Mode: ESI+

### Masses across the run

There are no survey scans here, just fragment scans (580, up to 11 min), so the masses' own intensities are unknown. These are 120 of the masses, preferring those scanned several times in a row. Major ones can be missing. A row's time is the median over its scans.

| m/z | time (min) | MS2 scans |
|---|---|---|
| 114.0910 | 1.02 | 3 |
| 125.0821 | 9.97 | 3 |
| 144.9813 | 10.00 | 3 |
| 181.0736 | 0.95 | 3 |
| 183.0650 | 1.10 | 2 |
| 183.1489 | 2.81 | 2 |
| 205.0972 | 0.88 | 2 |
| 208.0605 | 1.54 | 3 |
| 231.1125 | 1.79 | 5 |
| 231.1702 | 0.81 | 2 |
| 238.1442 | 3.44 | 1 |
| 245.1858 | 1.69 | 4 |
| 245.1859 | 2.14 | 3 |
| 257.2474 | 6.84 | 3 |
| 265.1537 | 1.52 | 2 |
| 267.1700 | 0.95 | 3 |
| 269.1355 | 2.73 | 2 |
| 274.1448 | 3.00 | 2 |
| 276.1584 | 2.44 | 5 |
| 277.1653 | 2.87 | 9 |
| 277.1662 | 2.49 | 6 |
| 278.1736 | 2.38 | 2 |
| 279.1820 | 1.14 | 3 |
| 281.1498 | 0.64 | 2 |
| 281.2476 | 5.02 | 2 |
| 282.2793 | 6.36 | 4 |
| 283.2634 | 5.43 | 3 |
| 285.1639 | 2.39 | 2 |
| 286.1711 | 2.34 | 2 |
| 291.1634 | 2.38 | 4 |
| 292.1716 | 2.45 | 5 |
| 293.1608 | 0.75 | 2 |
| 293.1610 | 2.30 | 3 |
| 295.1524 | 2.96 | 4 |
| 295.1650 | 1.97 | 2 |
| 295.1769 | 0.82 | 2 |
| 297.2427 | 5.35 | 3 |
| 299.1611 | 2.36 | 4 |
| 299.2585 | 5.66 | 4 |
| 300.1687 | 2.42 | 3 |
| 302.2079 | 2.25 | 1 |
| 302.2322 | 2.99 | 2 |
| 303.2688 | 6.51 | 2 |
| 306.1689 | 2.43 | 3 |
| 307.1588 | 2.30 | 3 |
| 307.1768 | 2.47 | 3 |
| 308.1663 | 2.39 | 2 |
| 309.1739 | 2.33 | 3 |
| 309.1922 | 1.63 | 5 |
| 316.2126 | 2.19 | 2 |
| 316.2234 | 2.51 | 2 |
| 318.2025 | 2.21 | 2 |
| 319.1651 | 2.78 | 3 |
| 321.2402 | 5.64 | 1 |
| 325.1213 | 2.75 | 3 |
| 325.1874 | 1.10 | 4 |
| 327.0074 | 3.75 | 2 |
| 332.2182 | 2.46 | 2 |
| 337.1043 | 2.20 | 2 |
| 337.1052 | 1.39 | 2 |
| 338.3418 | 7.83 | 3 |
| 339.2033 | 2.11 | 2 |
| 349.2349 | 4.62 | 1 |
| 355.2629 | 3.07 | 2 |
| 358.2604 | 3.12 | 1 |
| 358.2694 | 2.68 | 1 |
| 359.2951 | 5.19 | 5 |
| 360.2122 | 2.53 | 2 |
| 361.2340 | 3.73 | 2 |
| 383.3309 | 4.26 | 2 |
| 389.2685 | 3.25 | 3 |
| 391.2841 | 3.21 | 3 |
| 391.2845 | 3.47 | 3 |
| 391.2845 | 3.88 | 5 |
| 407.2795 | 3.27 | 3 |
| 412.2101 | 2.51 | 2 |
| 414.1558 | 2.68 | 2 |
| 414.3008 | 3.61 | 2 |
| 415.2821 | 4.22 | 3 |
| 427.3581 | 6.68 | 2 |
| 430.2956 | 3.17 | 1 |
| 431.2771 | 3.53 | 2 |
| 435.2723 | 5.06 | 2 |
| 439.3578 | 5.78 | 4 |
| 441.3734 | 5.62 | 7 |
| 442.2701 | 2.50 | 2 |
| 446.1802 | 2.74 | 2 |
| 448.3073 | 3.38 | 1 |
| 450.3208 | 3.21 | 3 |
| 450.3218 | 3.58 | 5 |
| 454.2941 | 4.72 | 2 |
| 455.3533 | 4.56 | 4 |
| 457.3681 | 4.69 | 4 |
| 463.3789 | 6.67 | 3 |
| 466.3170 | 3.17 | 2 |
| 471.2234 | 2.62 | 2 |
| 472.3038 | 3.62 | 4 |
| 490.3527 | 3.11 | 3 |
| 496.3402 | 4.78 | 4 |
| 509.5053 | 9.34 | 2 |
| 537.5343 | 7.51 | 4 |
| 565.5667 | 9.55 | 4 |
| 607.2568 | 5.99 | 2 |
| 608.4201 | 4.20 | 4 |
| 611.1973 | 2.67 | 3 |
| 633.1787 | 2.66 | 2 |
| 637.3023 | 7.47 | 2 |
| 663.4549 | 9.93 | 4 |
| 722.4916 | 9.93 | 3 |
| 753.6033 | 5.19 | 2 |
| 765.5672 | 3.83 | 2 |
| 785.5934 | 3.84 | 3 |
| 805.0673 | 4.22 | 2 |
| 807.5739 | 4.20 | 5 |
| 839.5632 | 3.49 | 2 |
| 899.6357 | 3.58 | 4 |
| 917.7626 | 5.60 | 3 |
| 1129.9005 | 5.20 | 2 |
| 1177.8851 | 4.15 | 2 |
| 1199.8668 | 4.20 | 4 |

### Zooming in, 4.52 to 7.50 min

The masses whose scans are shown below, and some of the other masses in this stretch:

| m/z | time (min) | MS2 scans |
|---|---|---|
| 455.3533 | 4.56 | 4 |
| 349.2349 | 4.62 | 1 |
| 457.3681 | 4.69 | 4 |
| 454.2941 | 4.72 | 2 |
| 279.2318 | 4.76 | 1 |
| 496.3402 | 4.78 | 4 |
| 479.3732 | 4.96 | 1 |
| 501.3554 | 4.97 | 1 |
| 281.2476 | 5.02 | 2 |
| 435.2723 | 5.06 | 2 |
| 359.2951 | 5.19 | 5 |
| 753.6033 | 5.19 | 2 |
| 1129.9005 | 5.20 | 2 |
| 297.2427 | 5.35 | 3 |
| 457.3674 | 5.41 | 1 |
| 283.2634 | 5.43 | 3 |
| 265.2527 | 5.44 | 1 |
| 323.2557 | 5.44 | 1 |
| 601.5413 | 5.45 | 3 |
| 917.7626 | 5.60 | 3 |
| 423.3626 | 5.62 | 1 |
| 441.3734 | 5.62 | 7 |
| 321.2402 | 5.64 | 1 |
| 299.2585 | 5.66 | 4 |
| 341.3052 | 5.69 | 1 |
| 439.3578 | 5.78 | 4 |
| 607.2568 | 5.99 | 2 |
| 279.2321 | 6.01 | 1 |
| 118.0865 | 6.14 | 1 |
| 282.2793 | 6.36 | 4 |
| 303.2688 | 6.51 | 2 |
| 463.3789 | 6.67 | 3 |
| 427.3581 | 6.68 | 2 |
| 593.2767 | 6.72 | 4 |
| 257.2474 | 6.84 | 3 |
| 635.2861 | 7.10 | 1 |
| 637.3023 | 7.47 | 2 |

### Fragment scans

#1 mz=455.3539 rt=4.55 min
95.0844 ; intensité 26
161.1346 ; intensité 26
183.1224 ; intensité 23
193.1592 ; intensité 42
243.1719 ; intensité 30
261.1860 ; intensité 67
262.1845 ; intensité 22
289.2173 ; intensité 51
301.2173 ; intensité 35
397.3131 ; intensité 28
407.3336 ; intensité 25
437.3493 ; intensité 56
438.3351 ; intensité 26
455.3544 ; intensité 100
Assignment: Ion formula probably C30H47O3+.

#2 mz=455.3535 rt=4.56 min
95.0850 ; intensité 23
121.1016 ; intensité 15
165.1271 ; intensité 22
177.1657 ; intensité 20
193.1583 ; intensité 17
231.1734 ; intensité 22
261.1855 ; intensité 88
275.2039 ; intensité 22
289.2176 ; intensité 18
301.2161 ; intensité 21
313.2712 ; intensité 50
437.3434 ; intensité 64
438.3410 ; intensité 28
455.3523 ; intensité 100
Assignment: The ion is C30H47O3+. Confidence 0.95.
Peak assignments: 95.0850 C7H11+; 121.1016 C9H13+; 165.1271 C11H17O+; 193.1583 C13H21O+; 231.1734 C16H23O+; 261.1855 C17H25O2+; 289.2176 C19H29O2+; 301.2161 C20H29O2+; 313.2712 C19H37O3+; 437.3434 C30H45O2+ (H2O lost); 455.3523 precursor

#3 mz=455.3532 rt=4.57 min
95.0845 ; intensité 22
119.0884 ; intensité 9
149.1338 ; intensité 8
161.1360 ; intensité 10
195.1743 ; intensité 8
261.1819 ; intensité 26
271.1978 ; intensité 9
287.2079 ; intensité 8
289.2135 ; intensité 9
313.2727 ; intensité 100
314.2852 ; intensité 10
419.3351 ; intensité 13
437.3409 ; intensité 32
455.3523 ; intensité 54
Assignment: The ion is C30H47O3+. Confidence 0.98.
Peak assignments: 95.0845 C7H11+; 195.1743 C13H23O+; 313.2727 C19H37O3+; 437.3409 C30H45O2+ (H2O lost); 455.3523 precursor

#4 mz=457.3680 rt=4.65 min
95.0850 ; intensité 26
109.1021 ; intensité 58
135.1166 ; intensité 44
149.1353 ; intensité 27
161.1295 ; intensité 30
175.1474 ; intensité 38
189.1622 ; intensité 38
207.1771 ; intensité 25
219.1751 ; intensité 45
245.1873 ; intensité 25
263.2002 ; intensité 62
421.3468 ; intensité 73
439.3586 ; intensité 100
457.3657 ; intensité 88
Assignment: The ion is C30H49O3+. Confidence 1.00. Class: Prenol lipids.
Peak assignments: 95.0850 C7H11+; 109.1021 C8H13+; 135.1166 C10H15+; 175.1474 C13H19+; 219.1751 C15H23O+; 263.2002 C17H27O2+; 421.3468 C30H45O+ (2 H2O lost); 439.3586 C30H47O2+ (H2O lost); 457.3657 precursor

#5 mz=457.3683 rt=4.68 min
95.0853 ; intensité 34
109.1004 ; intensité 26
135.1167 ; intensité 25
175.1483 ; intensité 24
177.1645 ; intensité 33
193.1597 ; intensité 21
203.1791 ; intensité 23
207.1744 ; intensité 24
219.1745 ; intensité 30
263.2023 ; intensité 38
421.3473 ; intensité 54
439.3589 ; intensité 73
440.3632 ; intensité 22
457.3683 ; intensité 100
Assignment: C30H49O3+; most likely C30H48O3 as [M+H]+. No structure assigned. Confidence 0.94.
Peak assignments: 95.0853 C7H11+; 109.1004 C8H13+; 135.1167 C10H15+; 175.1483 C13H19+; 177.1645 C13H21+; 193.1597 C13H21O+; 203.1791 C15H23+; 207.1744 C14H23O+; 219.1745 C15H23O+; 421.3473 C30H45O+ (2 H2O lost); 439.3589 C30H47O2+ (H2O lost); 457.3683 precursor

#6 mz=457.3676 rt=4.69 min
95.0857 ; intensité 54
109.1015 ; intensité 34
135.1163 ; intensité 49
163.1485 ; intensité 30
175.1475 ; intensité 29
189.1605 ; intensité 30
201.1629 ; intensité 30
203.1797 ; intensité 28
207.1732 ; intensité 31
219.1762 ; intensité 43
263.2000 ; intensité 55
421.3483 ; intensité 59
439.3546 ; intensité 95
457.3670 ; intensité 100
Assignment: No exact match. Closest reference: Soyaspongenol C, CC1(C)C=CC2(C)CCC3(C)C(=CCC4C5(C)CCC(O)C(C)(CO)C5CCC43C)C2C1 ([M+H]+ 441.3727), shifted by +15.9949 (+O). So [M+H]+ of C30H48O3. The link is tentative.
Peak assignments: 95.0857 C7H11+; 109.1015 C8H13+; 135.1163 C10H15+; 163.1485 C12H19+; 175.1475 C13H19+; 201.1629 C15H21+; 203.1797 C15H23+; 207.1732 C14H23O+; 263.2000 C17H27O2+; 439.3546 C30H47O2+ (H2O lost); 457.3670 precursor

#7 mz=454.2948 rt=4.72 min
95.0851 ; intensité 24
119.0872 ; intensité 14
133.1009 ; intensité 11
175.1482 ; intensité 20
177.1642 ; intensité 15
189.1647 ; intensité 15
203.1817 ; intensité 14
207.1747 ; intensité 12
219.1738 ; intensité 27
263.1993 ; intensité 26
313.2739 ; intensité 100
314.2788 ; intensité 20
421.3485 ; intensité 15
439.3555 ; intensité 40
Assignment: [M+H]+ of LPE 16:0, C21H44NO7P (rule-based lipid annotation).
Peak assignments: 95.0851 C7H11+; 133.1009 C10H13+; 175.1482 C13H19+; 177.1642 C13H21+; 189.1647 C14H21+; 207.1747 C14H23O+; 219.1738 C15H23O+; 313.2739 C19H37O3+

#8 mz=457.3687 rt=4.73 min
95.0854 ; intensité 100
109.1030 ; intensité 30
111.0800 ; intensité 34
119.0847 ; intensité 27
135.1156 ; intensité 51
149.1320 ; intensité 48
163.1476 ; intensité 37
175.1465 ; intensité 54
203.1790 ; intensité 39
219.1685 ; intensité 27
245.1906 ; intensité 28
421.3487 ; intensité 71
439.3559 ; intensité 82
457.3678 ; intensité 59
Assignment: The ion is C30H49O3+. Confidence 1.00. Class: Prenol lipids.
Peak assignments: 95.0854 C7H11+; 111.0800 C7H11O+; 119.0847 C9H11+; 135.1156 C10H15+; 149.1320 C11H17+; 163.1476 C12H19+; 203.1790 C15H23+; 245.1906 C17H25O+; 421.3487 C30H45O+ (2 H2O lost); 439.3559 C30H47O2+ (H2O lost); 457.3678 precursor

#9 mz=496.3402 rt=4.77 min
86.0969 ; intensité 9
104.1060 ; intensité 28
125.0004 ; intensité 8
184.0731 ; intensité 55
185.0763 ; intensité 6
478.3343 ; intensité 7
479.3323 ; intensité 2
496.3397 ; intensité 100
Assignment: Lipid: LPC 16:0 (C24H50NO7P, [M+H]+).
Peak assignments: 86.0969 C5H12N+; 104.1060 C5H14NO+; 125.0004 C2H6O4P+; 184.0731 C5H15NO4P+; 496.3397 precursor

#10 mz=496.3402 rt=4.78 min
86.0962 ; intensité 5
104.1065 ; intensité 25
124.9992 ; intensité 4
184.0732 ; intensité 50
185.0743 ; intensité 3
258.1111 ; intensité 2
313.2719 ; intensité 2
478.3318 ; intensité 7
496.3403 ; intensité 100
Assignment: lysophosphatidylcholine; LPC 16:0; C24H50NO7P; [M+H]+.
Peak assignments: 86.0962 C5H12N+; 104.1065 C5H14NO+; 124.9992 C2H6O4P+; 184.0732 C5H15NO4P+; 313.2719 C19H37O3+; 478.3318 C24H49NO6P+ (H2O lost); 496.3403 precursor

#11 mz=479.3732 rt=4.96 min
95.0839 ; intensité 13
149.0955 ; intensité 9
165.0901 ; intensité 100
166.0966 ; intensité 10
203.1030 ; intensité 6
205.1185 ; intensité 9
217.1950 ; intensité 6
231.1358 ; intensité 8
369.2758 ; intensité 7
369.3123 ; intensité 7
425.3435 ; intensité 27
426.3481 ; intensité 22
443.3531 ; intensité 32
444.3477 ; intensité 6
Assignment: C29H51O5+; most likely C29H50O5 as [M+H]+. No structure assigned. Confidence 0.90. Class: Prenol lipids.
Peak assignments: 149.0955 C10H13O+; 165.0901 C10H13O2+; 217.1950 C16H25+; 369.3123 C26H41O+; 425.3435 C29H45O2+ (3 H2O lost); 426.3481 C29H46O2+•; 443.3531 C29H47O3+ (2 H2O lost)
Chance of each structure for C29H50O5 [M+H]+: Cc1c(C)c2c(c(C)c1O)CCC(C)(CCCC(C)CCCC(C)(O)CCC(O)C(C)(C)O)O2 0.29; Cc1c(C)c2c(c(C)c1O)CCC(C)(CCCC(CO)CCCC(CO)CCCC(C)CO)O2 0.07; CCC(O)C(O)CCC(C)(O)CCCC(C)CCCC1(C)CCc2c(C)c(O)c(C)c(C)c2O1 0.06; other 0.58

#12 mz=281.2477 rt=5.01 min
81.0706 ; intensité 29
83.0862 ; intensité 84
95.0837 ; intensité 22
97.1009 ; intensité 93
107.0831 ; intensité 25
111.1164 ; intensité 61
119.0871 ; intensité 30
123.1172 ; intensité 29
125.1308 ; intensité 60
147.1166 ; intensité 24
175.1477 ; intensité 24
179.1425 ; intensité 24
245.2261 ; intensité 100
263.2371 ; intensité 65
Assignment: C18H33O2+; most likely C18H32O2 as [M+H]+. No structure assigned. Confidence 0.81. Class: Fatty Acyls.
Peak assignments: 81.0706 C6H9+; 83.0862 C6H11+; 97.1009 C7H13+; 111.1164 C8H15+; 123.1172 C9H15+; 147.1166 C11H15+; 179.1425 C12H19O+; 245.2261 C18H29+ (2 H2O lost); 263.2371 C18H31O+ (H2O lost)

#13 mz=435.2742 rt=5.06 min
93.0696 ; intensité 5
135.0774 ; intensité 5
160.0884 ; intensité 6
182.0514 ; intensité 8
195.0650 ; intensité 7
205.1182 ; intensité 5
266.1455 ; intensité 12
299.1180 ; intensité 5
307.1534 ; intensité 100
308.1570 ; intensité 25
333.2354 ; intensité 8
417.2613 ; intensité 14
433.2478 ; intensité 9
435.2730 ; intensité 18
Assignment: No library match. Formula: undetermined. Mass differences fit H2O to 417.2613. By mass alone: 93.0696 C7H9+.

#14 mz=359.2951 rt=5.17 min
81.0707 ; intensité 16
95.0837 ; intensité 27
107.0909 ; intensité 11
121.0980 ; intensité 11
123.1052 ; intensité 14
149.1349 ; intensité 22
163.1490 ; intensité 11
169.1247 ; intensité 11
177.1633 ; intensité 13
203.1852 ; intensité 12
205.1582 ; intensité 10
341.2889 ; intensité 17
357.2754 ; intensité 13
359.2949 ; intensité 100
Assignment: The ion is C24H39O2+.

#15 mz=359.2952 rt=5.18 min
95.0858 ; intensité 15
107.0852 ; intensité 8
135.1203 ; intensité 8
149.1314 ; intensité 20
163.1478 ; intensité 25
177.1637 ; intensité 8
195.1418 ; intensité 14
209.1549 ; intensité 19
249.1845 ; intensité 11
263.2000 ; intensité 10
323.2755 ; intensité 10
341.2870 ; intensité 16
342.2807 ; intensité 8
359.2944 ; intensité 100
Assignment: The ion is C24H39O2+.

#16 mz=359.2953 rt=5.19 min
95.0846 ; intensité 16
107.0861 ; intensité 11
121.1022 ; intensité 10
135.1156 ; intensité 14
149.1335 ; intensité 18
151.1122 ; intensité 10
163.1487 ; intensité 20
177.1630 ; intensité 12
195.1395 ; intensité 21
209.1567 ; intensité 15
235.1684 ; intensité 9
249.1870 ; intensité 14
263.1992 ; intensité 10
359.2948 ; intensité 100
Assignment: [M+H-H2O]+ of C24H40O3; best candidate, uncertain: Lithocholic acid, CC(CCC(=O)O)C1CCC2C3CCC4CC(O)CCC4(C)C3CCC12C. Confidence 0.52. Class: Steroids and steroid derivatives.
Peak assignments: 95.0846 C7H11+; 107.0861 C8H11+; 135.1156 C10H15+; 151.1122 C10H15O+; 163.1487 C12H19+; 177.1630 C13H21+; 235.1684 C15H23O2+; 263.1992 C17H27O2+ (C7H12 lost); 359.2948 precursor
Chance of each structure for C24H40O3 [M+H-H2O]+: Lithocholic acid, CC(CCC(=O)O)C1CCC2C3CCC4CC(O)CCC4(C)C3CCC12C 0.52; CC(CCC(=O)O)C1CCC2C3CCC4(O)CCCCC4(C)C3CCC12C 0.04; CC(CCC(=O)O)C1CCC2C3CCC4CCCC(O)C4(C)C3CCC12C 0.04; other 0.40

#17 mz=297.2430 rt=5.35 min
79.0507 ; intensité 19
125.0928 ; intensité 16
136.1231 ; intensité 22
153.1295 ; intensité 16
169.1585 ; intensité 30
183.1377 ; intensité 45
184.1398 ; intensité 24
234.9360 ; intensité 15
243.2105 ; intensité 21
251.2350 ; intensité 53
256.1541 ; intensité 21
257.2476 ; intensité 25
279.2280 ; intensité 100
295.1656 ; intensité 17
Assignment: The ion is C18H33O3+. Much of the strong signal is not assigned to this ion.

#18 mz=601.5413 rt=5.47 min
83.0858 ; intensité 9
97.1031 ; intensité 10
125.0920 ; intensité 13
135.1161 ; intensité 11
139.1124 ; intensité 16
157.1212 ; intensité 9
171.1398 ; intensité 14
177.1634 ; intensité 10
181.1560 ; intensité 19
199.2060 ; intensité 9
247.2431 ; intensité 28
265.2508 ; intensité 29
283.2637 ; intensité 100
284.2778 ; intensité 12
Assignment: Ion formula probably C36H73O6+. Confidence 0.75.
Peak assignments: 83.0858 C6H11+; 135.1161 C10H15+; 139.1124 C9H15O+; 157.1212 C9H17O2+; 177.1634 C13H21+; 199.2060 C13H27O+; 247.2431 C18H31+; 265.2508 C18H33O+; 283.2637 C18H35O2+

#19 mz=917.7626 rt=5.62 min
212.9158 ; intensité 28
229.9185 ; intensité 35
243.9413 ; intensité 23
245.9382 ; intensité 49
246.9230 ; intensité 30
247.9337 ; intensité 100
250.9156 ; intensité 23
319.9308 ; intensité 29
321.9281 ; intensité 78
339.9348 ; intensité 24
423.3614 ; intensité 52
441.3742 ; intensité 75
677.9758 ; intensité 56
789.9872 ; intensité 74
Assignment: Ion formula probably C60H101O6+. This scan alone may not settle the call. Much of the strong signal is not assigned to this ion.

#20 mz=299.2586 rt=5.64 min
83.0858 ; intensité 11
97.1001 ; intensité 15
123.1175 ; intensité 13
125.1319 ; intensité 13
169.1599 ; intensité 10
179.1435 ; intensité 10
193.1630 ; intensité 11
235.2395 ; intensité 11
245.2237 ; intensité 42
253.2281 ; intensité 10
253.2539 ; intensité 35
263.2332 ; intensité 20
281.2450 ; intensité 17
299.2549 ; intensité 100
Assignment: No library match. Formula: undetermined. Mass differences fit CH2O2 to 253.2539. By mass alone: 125.1319 C9H17+, 123.1175 C9H15+, 97.1001 C7H13+, 83.0858 C6H11+.

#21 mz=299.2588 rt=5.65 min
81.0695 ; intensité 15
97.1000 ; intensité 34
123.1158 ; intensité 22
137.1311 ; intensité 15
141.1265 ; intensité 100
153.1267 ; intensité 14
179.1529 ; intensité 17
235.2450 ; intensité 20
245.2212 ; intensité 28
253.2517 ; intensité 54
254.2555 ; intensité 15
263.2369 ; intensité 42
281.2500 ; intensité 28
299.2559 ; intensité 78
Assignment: C18H35O3+; most likely C18H34O3 as [M+H]+. No structure assigned. Confidence 0.83.
Peak assignments: 81.0695 C6H9+; 97.1000 C7H13+; 123.1158 C9H15+; 141.1265 C9H17O+; 153.1267 C10H17O+; 253.2517 C17H33O+ (CH2O2 lost); 263.2369 C18H31O+ (2 H2O lost); 299.2559 precursor
Chance of each structure for C18H34O3 [M+H]+: 10-Oxooctadecanoic acid, CCCCCCCCC(=O)CCCCCCCCC(=O)O 0.25; FA 18:1+1O, CCCCCCCCC1OC1CCCCCCCC(=O)O 0.05; other 0.70

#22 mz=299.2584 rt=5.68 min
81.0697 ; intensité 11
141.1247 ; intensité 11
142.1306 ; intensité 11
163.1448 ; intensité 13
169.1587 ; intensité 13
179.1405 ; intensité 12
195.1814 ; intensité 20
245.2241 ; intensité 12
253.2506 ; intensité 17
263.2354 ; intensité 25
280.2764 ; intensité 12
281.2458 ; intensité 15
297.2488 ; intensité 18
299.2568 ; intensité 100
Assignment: The ion is C18H35O3+.

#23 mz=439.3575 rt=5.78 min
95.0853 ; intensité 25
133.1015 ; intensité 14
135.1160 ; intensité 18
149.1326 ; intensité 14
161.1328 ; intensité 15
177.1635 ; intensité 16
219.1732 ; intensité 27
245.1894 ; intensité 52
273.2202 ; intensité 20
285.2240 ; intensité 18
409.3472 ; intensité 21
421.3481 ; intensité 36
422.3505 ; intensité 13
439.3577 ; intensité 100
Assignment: The ion is C30H47O2+. Confidence 1.00.
Peak assignments: 95.0853 C7H11+; 133.1015 C10H13+; 135.1160 C10H15+; 149.1326 C11H17+; 161.1328 C12H17+; 177.1635 C13H21+; 219.1732 C15H23O+; 245.1894 C17H25O+; 273.2202 C19H29O+; 409.3472 C29H45O+ (CH2O lost); 421.3481 C30H45O+ (H2O lost); 439.3577 precursor

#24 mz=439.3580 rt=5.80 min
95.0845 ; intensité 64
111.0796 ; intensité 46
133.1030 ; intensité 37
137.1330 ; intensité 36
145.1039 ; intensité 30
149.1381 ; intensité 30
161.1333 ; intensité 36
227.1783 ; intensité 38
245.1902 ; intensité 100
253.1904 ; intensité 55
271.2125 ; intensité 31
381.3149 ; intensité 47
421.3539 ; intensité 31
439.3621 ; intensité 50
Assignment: The ion is C30H47O2+.

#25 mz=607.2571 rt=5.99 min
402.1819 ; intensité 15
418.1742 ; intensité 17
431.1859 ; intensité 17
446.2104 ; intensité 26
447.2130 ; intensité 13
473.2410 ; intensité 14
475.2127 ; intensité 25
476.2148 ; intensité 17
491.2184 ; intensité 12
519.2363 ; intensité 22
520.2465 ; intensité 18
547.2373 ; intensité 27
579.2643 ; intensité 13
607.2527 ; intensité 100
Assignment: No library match. Formula: undetermined. Mass differences fit CO to 579.2643, C2H4O2 to 547.2373, C5H8O4 to 475.2127.

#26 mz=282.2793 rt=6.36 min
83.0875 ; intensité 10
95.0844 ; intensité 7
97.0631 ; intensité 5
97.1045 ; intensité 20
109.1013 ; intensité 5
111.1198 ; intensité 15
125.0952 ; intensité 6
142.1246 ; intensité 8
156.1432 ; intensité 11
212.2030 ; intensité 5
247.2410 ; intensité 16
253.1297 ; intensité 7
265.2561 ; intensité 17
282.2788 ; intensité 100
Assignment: The ion is C18H36NO+.

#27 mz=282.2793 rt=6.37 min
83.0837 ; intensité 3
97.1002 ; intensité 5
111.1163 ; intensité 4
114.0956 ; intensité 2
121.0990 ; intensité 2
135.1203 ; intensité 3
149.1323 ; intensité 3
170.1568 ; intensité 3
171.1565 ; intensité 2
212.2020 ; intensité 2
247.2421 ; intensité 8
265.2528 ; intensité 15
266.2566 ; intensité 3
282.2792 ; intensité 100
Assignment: Likely the lipid FA 18:1 amide (C18H35NO, [M+H]+). Confidence 0.89.
Peak assignments: 97.1002 C7H13+; 111.1163 C8H15+; 149.1323 C11H17+; 212.2020 C13H26NO+ (C5H10 lost); 247.2421 C18H31+ (H2O + NH3 lost); 265.2528 C18H33O+ (NH3 lost); 282.2792 precursor

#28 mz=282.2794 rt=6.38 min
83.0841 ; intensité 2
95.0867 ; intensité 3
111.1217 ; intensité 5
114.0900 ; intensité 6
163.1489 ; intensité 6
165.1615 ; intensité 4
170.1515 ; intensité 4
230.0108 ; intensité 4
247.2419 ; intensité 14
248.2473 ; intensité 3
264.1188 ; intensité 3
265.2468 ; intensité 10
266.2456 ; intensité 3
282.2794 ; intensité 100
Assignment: C18H36NO+; most likely C18H35NO as [M+H]+. No structure assigned.

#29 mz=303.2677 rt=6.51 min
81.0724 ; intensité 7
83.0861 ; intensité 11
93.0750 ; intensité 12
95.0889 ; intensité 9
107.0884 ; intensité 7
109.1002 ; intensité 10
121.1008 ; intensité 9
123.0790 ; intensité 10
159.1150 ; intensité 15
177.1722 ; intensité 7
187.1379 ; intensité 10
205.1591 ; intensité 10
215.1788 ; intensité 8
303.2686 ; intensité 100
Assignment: The ion is C21H35O+.

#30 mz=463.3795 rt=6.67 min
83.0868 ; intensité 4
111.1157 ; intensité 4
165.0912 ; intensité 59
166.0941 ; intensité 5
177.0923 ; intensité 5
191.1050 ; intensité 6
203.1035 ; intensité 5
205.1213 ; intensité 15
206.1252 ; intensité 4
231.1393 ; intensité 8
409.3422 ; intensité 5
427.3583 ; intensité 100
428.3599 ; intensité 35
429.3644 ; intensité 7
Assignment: Tentatively Cc1c(C)c2c(c(C)c1O)CCC(C)(CCCC(C)CCCC(C)(O)CCCC(C)(C)O)O2 or a related isomer (C29H50O4, [M+H]+). Confidence 0.51. Class: Prenol lipids.
Peak assignments: 111.1157 C8H15+; 165.0912 C10H13O2+; 205.1213 C13H17O2+; 231.1393 C15H19O2+; 427.3583 C29H47O2+ (2 H2O lost)
Chance of each structure for C29H50O4 [M+H]+: Cc1c(C)c2c(c(C)c1O)CCC(C)(CCCC(C)CCCC(C)(O)CCCC(C)(C)O)O2 0.37; CC1=C(C)C(=O)C(CCC(C)(O)CCCC(C)CCCC(C)CCCC(C)(C)O)=C(C)C1=O 0.10; Cc1c(C)c2c(c(C)c1O)CCC(C)(CCCC(C)CC(O)CC(C)CCCC(C)(C)O)O2 0.09; Cc1c(C)c2c(c(C)c1O)CC(O)C(C)(CCCC(C)CCCC(C)CCCC(C)CO)O2 (in silico) 0.04; other 0.40

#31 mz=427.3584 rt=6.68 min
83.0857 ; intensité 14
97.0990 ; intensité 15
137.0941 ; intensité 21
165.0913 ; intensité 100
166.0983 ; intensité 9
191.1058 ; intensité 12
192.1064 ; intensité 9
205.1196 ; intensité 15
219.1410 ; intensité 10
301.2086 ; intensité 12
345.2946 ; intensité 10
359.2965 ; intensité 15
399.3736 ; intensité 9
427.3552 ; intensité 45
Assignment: Elutes with scan 30, and the two masses fit one molecule, C29H50O4, as [M+H]+ there and [M+H-2H2O]+ here. So this ion is probably C29H47O2+.
Peak assignments: 83.0857 C6H11+; 165.0913 C10H13O2+; 191.1058 C12H15O2+; 359.2965 C24H39O2+ (C5H8 lost); 427.3552 precursor
Chance of each structure for C29H46O2 [M+H]+: CC(C)=CCCC(C)=CCCC(C)CCCC1(C)CCc2c(C)c(O)c(C)c(C)c2O1 0.34; Cc1c(C)c2c(c(C)c1O)CCC(C)(CCCC(C)CC=CC(C)C=CCC(C)C)O2 0.09; CC(C)=CCCC(C)CCCC(C)=CCCC1(C)CCc2c(C)c(O)c(C)c(C)c2O1 (in silico) 0.04; other 0.53

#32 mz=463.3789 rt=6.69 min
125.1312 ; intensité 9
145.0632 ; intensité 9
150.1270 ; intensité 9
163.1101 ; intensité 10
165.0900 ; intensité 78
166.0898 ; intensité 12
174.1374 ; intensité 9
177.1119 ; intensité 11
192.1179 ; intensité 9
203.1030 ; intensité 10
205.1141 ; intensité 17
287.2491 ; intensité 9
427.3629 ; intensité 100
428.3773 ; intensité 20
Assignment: Ion formula probably C29H51O4+.

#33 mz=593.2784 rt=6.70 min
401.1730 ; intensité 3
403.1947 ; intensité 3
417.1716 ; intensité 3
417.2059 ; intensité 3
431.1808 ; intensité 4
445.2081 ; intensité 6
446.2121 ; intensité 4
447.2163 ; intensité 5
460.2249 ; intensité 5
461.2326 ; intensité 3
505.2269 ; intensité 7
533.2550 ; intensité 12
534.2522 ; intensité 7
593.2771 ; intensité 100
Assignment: Ion formula probably C35H37N4O5+. This scan alone may not settle the call. Confidence 0.68.
Peak assignments: 403.1947 C20H27N4O5+; 446.2121 C31H28NO2+; 461.2326 C30H29N4O+; 505.2269 C33H31NO4+•; 533.2550 C33H33N4O3+ (C2H4O2 lost); 534.2522 C34H34N2O4+•; 593.2771 precursor

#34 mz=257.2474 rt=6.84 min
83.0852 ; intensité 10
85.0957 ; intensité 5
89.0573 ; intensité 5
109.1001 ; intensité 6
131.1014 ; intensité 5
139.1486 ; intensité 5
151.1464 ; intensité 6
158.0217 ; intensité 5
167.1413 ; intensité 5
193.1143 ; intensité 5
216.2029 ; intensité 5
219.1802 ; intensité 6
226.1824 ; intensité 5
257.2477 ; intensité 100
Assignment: C16H33O2+; most likely C16H32O2 as [M+H]+. No structure assigned.

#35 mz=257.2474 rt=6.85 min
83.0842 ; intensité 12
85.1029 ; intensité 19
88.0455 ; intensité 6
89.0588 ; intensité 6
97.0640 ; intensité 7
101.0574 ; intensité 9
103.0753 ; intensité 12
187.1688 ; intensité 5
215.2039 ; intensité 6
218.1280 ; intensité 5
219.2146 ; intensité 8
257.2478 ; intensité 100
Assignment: The ion is C16H33O2+.

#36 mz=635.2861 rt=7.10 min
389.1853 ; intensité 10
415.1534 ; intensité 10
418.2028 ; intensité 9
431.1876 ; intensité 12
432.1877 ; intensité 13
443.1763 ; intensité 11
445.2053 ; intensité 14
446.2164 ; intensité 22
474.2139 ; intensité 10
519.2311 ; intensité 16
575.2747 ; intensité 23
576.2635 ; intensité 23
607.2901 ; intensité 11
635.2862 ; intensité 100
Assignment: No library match. Formula: undetermined. Mass differences fit CO to 607.2901.

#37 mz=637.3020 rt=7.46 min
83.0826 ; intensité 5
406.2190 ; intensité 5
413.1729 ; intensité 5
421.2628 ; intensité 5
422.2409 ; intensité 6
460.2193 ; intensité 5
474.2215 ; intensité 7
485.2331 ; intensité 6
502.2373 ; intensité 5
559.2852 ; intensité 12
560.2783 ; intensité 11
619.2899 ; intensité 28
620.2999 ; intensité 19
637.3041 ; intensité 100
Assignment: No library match. Candidate ion formulas, none certain: C37H41N4O6+ 0.16. Mass differences fit H2O to 619.2899.

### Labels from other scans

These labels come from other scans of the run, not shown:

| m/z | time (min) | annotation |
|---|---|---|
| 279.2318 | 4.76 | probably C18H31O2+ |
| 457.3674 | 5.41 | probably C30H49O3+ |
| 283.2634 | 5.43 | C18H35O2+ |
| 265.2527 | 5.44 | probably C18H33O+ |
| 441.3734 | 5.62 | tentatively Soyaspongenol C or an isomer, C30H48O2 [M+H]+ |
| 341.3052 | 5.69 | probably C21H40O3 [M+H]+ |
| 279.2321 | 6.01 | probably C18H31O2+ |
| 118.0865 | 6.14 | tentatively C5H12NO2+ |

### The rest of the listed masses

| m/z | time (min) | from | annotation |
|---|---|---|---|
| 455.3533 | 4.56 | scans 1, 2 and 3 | tentatively C30H47O3+ |
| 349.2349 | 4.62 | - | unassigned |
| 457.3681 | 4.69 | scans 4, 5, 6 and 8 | probably C30H48O3 [M+H]+ |
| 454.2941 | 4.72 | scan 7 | LPE 16:0, C21H44NO7P [M+H]+ |
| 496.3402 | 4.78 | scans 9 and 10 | LPC 16:0, C24H50NO7P [M+H]+ |
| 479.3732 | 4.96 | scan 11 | probably C29H50O5 [M+H]+ |
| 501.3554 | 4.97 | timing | probably [M+Na]+ of the molecule that gives 479.3732 (C29H50O5) |
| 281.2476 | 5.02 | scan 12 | probably C18H32O2 [M+H]+ |
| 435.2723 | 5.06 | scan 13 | unassigned |
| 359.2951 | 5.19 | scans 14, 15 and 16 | tentatively Lithocholic acid, C24H40O3 [M+H-H2O]+ |
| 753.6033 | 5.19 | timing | probably [2M+H]+ of the molecule that gives 359.2951 (tentatively Lithocholic acid) |
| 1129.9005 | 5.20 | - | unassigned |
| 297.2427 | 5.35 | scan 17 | probably C18H33O3+ (the spectrum may be mixed) |
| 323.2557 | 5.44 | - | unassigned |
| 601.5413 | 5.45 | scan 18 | tentatively C36H73O6+ |
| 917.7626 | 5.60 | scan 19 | tentatively C60H101O6+ (the spectrum may be mixed) |
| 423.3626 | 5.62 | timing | probably [M+H-H2O]+ of the molecule that gives 441.3734 (tentatively Soyaspongenol C or an isomer) |
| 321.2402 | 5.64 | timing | probably [M+Na]+ of the molecule that gives 299.2585 (C18H34O3) |
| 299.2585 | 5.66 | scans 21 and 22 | probably C18H34O3 [M+H]+ |
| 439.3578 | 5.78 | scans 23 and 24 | C30H47O2+ |
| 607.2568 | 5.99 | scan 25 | unassigned |
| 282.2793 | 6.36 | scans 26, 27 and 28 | likely FA 18:1 amide, C18H35NO [M+H]+, usually a lab contaminant |
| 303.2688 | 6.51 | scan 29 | probably C21H35O+ |
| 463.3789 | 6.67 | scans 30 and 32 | tentatively Cc1c(C)c2c(c(C)c1O)CCC(C)(CCCC(C)CCCC(C)(O)CCCC(C)(C)O)O2 or an isomer, C29H50O4 [M+H]+ |
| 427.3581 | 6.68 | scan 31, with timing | probably [M+H-2H2O]+ of the molecule that gives 463.3789 (C29H50O4) |
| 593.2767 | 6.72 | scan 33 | tentatively C35H37N4O5+ |
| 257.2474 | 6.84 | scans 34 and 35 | probably C16H32O2 [M+H]+ |
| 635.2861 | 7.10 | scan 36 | unassigned |
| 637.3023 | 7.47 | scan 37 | unassigned |

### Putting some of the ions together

- At 4.96 min, 2 masses probably come from one molecule, C29H50O5: 479.3732 [M+H]+ and 501.3554 [M+Na]+.
- At 5.19 min, 2 masses probably come from one molecule, tentatively Lithocholic acid (C24H40O3): 359.2951 [M+H-H2O]+ and 753.6033 [2M+H]+.
- At 5.62 min, 2 masses probably come from one molecule, tentatively Soyaspongenol C or an isomer (C30H48O2): 441.3734 [M+H]+ and 423.3626 [M+H-H2O]+.
- At 5.66 min, 2 masses probably come from one molecule, C18H34O3: 299.2585 [M+H]+ and 321.2402 [M+Na]+.
- At 6.67 min, 2 masses probably come from one molecule, tentatively Cc1c(C)c2c(c(C)c1O)CCC(C)(CCCC(C)CCCC(C)(O)CCCC(C)(C)O)O2 or an isomer (C29H50O4): 463.3789 [M+H]+ and 427.3581 [M+H-2H2O]+.